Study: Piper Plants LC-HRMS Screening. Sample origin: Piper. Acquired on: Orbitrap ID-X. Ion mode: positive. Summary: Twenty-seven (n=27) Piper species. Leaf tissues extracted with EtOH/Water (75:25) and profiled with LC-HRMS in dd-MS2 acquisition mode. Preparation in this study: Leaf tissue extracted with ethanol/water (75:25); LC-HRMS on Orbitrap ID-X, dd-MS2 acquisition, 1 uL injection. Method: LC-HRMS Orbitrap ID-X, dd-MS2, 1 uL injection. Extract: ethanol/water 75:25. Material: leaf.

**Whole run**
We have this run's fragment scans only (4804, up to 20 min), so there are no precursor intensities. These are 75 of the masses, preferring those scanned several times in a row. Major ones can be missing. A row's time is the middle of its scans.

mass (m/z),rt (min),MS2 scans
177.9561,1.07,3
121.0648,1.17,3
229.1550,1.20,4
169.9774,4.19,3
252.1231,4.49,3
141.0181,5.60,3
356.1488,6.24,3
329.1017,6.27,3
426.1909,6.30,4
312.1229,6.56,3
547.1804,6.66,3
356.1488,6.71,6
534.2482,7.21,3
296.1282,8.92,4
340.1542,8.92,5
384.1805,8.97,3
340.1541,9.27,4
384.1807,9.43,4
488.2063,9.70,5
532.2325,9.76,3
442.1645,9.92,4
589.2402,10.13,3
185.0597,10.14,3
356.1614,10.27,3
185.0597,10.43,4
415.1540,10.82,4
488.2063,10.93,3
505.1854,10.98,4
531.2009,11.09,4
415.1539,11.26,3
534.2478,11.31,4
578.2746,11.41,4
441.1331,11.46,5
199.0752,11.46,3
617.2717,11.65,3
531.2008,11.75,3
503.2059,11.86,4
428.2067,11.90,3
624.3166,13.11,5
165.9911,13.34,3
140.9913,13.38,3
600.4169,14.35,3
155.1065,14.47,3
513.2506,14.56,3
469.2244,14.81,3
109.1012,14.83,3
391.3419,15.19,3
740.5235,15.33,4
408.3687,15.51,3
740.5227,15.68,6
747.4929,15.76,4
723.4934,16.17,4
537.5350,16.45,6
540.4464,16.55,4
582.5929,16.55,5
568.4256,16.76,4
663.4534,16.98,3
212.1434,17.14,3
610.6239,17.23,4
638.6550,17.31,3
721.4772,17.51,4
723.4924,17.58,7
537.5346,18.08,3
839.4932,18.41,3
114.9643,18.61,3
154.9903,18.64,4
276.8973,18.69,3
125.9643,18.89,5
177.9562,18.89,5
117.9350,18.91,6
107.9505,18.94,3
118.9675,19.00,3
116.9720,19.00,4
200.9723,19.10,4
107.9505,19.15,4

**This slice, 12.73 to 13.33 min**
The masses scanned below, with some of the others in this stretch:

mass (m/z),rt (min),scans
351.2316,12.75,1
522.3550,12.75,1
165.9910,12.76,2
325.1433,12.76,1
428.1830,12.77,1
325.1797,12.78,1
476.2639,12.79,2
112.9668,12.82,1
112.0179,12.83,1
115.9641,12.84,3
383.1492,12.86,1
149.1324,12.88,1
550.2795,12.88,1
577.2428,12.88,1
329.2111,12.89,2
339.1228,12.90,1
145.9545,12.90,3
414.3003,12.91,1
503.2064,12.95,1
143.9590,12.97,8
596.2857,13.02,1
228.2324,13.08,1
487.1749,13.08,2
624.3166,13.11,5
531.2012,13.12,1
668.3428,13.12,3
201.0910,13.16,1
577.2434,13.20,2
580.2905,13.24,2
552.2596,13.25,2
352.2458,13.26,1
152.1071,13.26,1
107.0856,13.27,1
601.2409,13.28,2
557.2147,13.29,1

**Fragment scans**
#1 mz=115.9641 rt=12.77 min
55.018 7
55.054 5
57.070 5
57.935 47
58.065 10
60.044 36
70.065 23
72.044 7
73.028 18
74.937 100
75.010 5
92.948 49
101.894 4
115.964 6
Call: Reads as nickel adduct ion (NiC2H4NO+).

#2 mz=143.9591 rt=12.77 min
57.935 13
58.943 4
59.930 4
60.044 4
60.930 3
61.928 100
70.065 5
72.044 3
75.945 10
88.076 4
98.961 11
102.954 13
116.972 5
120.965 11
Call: Reads as inorganic or metal-containing ion.

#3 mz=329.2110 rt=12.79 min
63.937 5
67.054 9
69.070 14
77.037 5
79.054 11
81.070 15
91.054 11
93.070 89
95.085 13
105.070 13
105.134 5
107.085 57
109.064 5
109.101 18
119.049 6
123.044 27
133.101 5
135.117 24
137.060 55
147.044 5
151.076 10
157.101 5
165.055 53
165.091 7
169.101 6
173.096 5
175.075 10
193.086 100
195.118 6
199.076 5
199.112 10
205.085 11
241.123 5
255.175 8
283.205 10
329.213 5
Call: Ion C21H29O3+, likely [M+H]+ of C21H28O3; structure open.
Annotated peaks: 329.213: precursor | 283.205: C20H27O+ (loss of CH2O2) | 255.175: C18H23O+ (loss of C3H6O2) | 205.085: C12H13O3+ (loss of C9H16) | 199.112: C14H15O+ (loss of C7H14O2) | 193.086: C11H13O3+ (loss of C10H16) | 175.075: C11H11O2+ (loss of C10H18O) | 173.096: C12H13O+ (loss of C9H16O2) | 169.101: C13H13+ (loss of C8H16O3) | 165.091: C10H13O2+ (loss of C11H16O) | 165.055: C9H9O3+ (loss of C12H20) | 157.101: C12H13+ (loss of C9H16O3) | 151.076: C9H11O2+ (loss of C12H18O) | 147.044: C9H7O2+ (loss of C12H22O) | 137.060: C8H9O2+ (loss of C13H20O) | 135.117: C10H15+ (loss of C11H14O3) | 133.101: C10H13+ (loss of C11H16O3) | 123.044: C7H7O2+ | 119.049: C8H7O+ | 109.101: C8H13+ | 109.064: C7H9O+ | 107.085: C8H11+ | 105.070: C8H9+ | 95.085: C7H11+ | 93.070: C7H9+ | 91.054: C7H7+ | 81.070: C6H9+ | 79.054: C6H7+ | 69.070: C5H9+ | 67.054: C5H7+

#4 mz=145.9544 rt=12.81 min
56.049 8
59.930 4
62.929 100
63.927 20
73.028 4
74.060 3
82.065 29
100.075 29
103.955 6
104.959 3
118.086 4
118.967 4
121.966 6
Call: No formula scored well. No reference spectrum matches.

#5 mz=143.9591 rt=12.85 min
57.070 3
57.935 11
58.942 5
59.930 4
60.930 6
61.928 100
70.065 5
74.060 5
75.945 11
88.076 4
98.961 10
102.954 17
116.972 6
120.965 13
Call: Reads as inorganic or metal-containing ion.

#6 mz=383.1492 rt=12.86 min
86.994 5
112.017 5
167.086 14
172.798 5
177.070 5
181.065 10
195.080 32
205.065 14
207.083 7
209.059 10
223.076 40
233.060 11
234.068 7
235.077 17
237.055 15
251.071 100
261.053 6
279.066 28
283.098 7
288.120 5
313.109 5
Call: Ion C22H23O6+, likely [M+H]+ of C22H22O6; structure open.

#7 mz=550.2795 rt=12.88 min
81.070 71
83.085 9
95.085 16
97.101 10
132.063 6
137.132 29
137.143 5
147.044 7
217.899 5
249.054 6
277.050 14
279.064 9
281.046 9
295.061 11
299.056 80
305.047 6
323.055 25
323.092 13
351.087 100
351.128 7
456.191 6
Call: Low-mass fragments fit 137.132 C10H17+, 97.101 C7H13+, 95.085 C7H11+, 83.085 C6H11+, 81.070 C6H9+. No formula scored well. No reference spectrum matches.

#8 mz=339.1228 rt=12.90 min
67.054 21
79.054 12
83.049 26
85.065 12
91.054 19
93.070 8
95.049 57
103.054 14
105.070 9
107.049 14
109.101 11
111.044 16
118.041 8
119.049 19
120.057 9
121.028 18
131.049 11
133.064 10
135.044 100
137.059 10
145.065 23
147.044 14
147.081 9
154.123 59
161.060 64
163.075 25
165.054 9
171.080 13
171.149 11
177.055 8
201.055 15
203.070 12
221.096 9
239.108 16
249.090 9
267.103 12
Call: Best ion formula, uncertain: C20H19O5+.
Annotated peaks: 249.090: C17H13O2+ (loss of C3H6O3) | 221.096: C16H13O+ (loss of C4H6O4) | 203.070: C12H11O3+ (loss of C8H8O2) | 201.055: C12H9O3+ (loss of C8H10O2) | 177.055: C10H9O3+ (loss of C10H10O2) | 171.080: C12H11O+ (loss of C8H8O4) | 165.054: C9H9O3+ (loss of C11H10O2) | 163.075: C10H11O2+ (loss of C10H8O3) | 161.060: C10H9O2+ (loss of C10H10O3) | 147.081: C10H11O+ (loss of C10H8O4) | 147.044: C9H7O2+ (loss of C11H12O3) | 145.065: C10H9O+ (loss of C10H10O4) | 137.059: C8H9O2+ | 135.044: C8H7O2+ | 133.064: C9H9O+ | 131.049: C9H7O+ | 121.028: C7H5O2+ | 119.049: C8H7O+ | 111.044: C6H7O2+ | 109.101: C8H13+ | 107.049: C7H7O+ | 105.070: C8H9+ | 103.054: C8H7+ | 95.049: C6H7O+ | 93.070: C7H9+ | 91.054: C7H7+ | 85.065: C5H9O+ | 83.049: C5H7O+ | 79.054: C6H7+ | 67.054: C5H7+

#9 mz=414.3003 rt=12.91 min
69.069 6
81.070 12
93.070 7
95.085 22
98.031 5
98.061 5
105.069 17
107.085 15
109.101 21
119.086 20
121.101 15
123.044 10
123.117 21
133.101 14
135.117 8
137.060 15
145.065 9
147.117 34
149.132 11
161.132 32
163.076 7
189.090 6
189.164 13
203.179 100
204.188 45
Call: Ion formula C26H40NO3+; adduct and structure open.
Annotated peaks: 204.188: C15H24+• | 203.179: C15H23+ | 189.164: C14H21+ | 189.090: C12H13O2+ | 163.076: C10H11O2+ | 161.132: C12H17+ | 149.132: C11H17+ | 147.117: C11H15+ | 145.065: C10H9O+ | 137.060: C8H9O2+ | 135.117: C10H15+ | 133.101: C10H13+ | 123.117: C9H15+ | 123.044: C7H7O2+ | 121.101: C9H13+ | 119.086: C9H11+ | 109.101: C8H13+ | 107.085: C8H11+ | 105.069: C8H9+ | 95.085: C7H11+ | 93.070: C7H9+ | 81.070: C6H9+ | 69.069: C5H9+

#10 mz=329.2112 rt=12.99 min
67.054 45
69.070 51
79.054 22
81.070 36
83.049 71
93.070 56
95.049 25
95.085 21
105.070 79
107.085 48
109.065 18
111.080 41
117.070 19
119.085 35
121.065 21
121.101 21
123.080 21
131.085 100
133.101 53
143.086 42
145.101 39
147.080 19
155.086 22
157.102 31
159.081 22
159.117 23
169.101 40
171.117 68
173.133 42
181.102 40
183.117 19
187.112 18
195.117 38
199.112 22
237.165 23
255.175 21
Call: Ion formula C21H29O3+; adduct and structure open.
Annotated peaks: 195.117: C15H15+ (loss of C6H14O3) | 187.112: C13H15O+ (loss of C8H14O2) | 183.117: C14H15+ (loss of C7H14O3) | 181.102: C14H13+ (loss of C7H16O3) | 173.133: C13H17+ (loss of C8H12O3) | 171.117: C13H15+ (loss of C8H14O3) | 169.101: C13H13+ (loss of C8H16O3) | 159.117: C12H15+ (loss of C9H14O3) | 159.081: C11H11O+ (loss of C10H18O2) | 157.102: C12H13+ (loss of C9H16O3) | 155.086: C12H11+ (loss of C9H18O3) | 147.080: C10H11O+ (loss of C11H18O2) | 145.101: C11H13+ (loss of C10H16O3) | 143.086: C11H11+ (loss of C10H18O3) | 133.101: C10H13+ (loss of C11H16O3) | 131.085: C10H11+ (loss of C11H18O3) | 123.080: C8H11O+ | 121.101: C9H13+ | 121.065: C8H9O+ | 119.085: C9H11+ | 117.070: C9H9+ | 111.080: C7H11O+ | 109.065: C7H9O+ | 107.085: C8H11+ | 105.070: C8H9+ | 95.085: C7H11+ | 95.049: C6H7O+ | 93.070: C7H9+ | 83.049: C5H7O+ | 81.070: C6H9+ | 79.054: C6H7+ | 69.070: C5H9+ | 67.054: C5H7+

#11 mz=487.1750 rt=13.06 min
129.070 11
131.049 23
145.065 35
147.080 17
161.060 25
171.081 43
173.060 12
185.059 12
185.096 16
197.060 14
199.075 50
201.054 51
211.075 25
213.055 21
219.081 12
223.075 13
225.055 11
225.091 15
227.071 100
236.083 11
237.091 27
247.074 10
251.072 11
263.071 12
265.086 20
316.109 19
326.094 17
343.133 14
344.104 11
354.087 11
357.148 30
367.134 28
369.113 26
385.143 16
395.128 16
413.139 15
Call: Best ion formula, uncertain: C29H27O7+.
Annotated peaks: 395.128: C26H19O4+ (loss of C3H8O3) | 385.143: C25H21O4+ (loss of C4H6O3) | 357.148: C24H21O3+ (loss of C5H6O4) | 354.087: C23H14O4+• | 344.104: C22H16O4+• | 343.133: C23H19O3+ (loss of C6H8O4) | 316.109: C21H16O3+• | 247.074: C17H11O2+ | 237.091: C16H13O2+ | 236.083: C16H12O2+• | 227.071: C14H11O3+ | 225.091: C15H13O2+ | 225.055: C14H9O3+ | 223.075: C15H11O2+ | 219.081: C16H11O+ | 213.055: C13H9O3+ | 211.075: C14H11O2+ | 201.054: C12H9O3+ | 199.075: C13H11O2+ | 197.060: C13H9O2+ | 185.096: C13H13O+ | 185.059: C12H9O2+ | 173.060: C11H9O2+ | 171.081: C12H11O+ | 161.060: C10H9O2+ | 147.080: C10H11O+ | 145.065: C10H9O+ | 131.049: C9H7O+ | 129.070: C10H9+

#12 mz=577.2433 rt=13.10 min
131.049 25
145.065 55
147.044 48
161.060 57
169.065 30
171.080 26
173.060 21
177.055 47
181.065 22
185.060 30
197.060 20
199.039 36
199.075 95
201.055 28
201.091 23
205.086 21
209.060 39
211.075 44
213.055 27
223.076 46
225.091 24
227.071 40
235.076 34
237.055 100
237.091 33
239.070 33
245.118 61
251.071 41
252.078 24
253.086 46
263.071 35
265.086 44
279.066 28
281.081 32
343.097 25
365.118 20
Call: Best ion formula, uncertain: C33H37O9+.
Annotated peaks: 343.097: C22H15O4+ | 265.086: C17H13O3+ | 263.071: C17H11O3+ | 253.086: C16H13O3+ | 252.078: C16H12O3+• | 251.071: C16H11O3+ | 245.118: C15H17O3+ | 239.070: C15H11O3+ | 237.091: C16H13O2+ | 237.055: C15H9O3+ | 235.076: C16H11O2+ | 227.071: C14H11O3+ | 225.091: C15H13O2+ | 223.076: C15H11O2+ | 213.055: C13H9O3+ | 211.075: C14H11O2+ | 209.060: C14H9O2+ | 205.086: C12H13O3+ | 201.091: C13H13O2+ | 201.055: C12H9O3+ | 199.075: C13H11O2+ | 199.039: C12H7O3+ | 197.060: C13H9O2+ | 185.060: C12H9O2+ | 181.065: C13H9O+ | 177.055: C10H9O3+ | 173.060: C11H9O2+ | 171.080: C12H11O+ | 169.065: C12H9O+ | 161.060: C10H9O2+ | 147.044: C9H7O2+ | 145.065: C10H9O+ | 131.049: C9H7O+

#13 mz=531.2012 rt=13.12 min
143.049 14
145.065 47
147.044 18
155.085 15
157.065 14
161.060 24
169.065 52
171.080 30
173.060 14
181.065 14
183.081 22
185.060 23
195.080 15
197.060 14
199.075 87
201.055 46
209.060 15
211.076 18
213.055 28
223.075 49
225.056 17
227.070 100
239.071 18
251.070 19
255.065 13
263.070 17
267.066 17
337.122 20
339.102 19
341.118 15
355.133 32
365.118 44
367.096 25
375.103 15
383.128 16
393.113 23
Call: Best ion formula, uncertain: C31H31O8+.
Annotated peaks: 383.128: C25H19O4+ (loss of C6H12O4) | 367.096: C24H15O4+ (loss of C7H16O4) | 355.133: C24H19O3+ (loss of C7H12O5) | 341.118: C23H17O3+ (loss of C8H14O5) | 339.102: C23H15O3+ (loss of C8H16O5) | 337.122: C24H17O2+ (loss of C7H14O6) | 263.070: C17H11O3+ | 255.065: C15H11O4+ | 251.070: C16H11O3+ | 239.071: C15H11O3+ | 227.070: C14H11O3+ | 223.075: C15H11O2+ | 213.055: C13H9O3+ | 211.076: C14H11O2+ | 201.055: C12H9O3+ | 199.075: C13H11O2+ | 197.060: C13H9O2+ | 195.080: C14H11O+ | 185.060: C12H9O2+ | 183.081: C13H11O+ | 181.065: C13H9O+ | 173.060: C11H9O2+ | 171.080: C12H11O+ | 169.065: C12H9O+ | 161.060: C10H9O2+ | 157.065: C11H9O+ | 155.085: C12H11+ | 147.044: C9H7O2+ | 145.065: C10H9O+ | 143.049: C10H7O+

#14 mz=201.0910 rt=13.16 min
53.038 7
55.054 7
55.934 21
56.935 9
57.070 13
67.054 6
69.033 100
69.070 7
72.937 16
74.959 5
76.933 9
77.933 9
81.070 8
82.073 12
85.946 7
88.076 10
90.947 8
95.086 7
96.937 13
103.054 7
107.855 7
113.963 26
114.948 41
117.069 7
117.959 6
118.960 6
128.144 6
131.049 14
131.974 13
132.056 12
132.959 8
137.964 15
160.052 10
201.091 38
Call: Low-mass fragments fit 117.069 C9H9+, 103.054 C8H7+, 95.086 C7H11+, 81.070 C6H9+, 69.070 C5H9+, 69.033 C4H5O+, 67.054 C5H7+, 55.054 C4H7+, 53.038 C4H5+. No formula scored well. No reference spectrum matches.

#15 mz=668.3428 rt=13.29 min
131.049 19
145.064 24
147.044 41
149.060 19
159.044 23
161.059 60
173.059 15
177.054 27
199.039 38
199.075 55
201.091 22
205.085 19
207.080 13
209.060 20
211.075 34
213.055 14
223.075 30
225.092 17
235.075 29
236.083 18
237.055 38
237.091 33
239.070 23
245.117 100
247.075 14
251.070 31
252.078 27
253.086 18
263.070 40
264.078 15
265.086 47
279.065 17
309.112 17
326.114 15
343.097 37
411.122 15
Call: Ranked ion formulas (unconfirmed): C37H50NO10+, score 0.57. If C37H50NO10+: assigned product ions: 343.097 C22H15O4+, 309.112 C19H17O4+, 279.065 C17H11O4+, 265.086 C17H13O3+, 263.070 C17H11O3+, 253.086 C16H13O3+, 251.070 C16H11O3+, 247.075 C17H11O2+, 245.117 C15H17O3+, 239.070 C15H11O3+, 237.091 C16H13O2+, 237.055 C15H9O3+, 235.075 C16H11O2+, 223.075 C15H11O2+, 213.055 C13H9O3+, 211.075 C14H11O2+, 209.060 C14H9O2+, 207.080 C15H11O+, 205.085 C12H13O3+, 201.091 C13H13O2+, 199.075 C13H11O2+, 199.039 C12H7O3+, 177.054 C10H9O3+, 173.059 C11H9O2+, 161.059 C10H9O2+, 159.044 C10H7O2+, 149.060 C9H9O2+, 147.044 C9H7O2+, 145.064 C10H9O+, 131.049 C9H7O+. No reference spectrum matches.

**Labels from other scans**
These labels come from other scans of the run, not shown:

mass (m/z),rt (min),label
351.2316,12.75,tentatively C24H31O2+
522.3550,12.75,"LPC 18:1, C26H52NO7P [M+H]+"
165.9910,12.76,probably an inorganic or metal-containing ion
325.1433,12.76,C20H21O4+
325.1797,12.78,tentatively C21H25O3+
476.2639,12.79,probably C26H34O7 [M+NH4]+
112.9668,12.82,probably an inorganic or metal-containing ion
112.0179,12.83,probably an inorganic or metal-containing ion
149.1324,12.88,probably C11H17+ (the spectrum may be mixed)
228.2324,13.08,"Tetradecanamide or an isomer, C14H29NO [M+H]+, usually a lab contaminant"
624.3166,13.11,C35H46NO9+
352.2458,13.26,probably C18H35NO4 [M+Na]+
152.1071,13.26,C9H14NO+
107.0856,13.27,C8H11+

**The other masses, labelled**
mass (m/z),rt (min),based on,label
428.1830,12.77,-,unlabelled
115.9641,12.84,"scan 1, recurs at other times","probably a nickel adduct ion (perhaps background, or a peak's tail)"
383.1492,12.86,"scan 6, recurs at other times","probably C22H22O6 [M+H]+ (perhaps background, or a peak's tail)"
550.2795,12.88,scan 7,unlabelled
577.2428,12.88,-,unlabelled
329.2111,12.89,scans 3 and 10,probably C21H28O3 [M+H]+
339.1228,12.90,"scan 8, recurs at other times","tentatively C20H19O5+ (perhaps background, or a peak's tail)"
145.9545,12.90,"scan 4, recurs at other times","unlabelled (perhaps background, or a peak's tail)"
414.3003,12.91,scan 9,C26H40NO3+
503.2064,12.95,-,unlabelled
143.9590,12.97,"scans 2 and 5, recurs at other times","probably an inorganic or metal-containing ion (perhaps background, or a peak's tail)"
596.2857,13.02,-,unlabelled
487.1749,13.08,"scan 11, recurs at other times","tentatively C29H27O7+ (perhaps background, or a peak's tail)"
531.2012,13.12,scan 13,tentatively C31H31O8+
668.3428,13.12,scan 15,unlabelled
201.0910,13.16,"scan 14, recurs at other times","unlabelled (perhaps background, or a peak's tail)"
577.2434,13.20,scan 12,tentatively C33H37O9+
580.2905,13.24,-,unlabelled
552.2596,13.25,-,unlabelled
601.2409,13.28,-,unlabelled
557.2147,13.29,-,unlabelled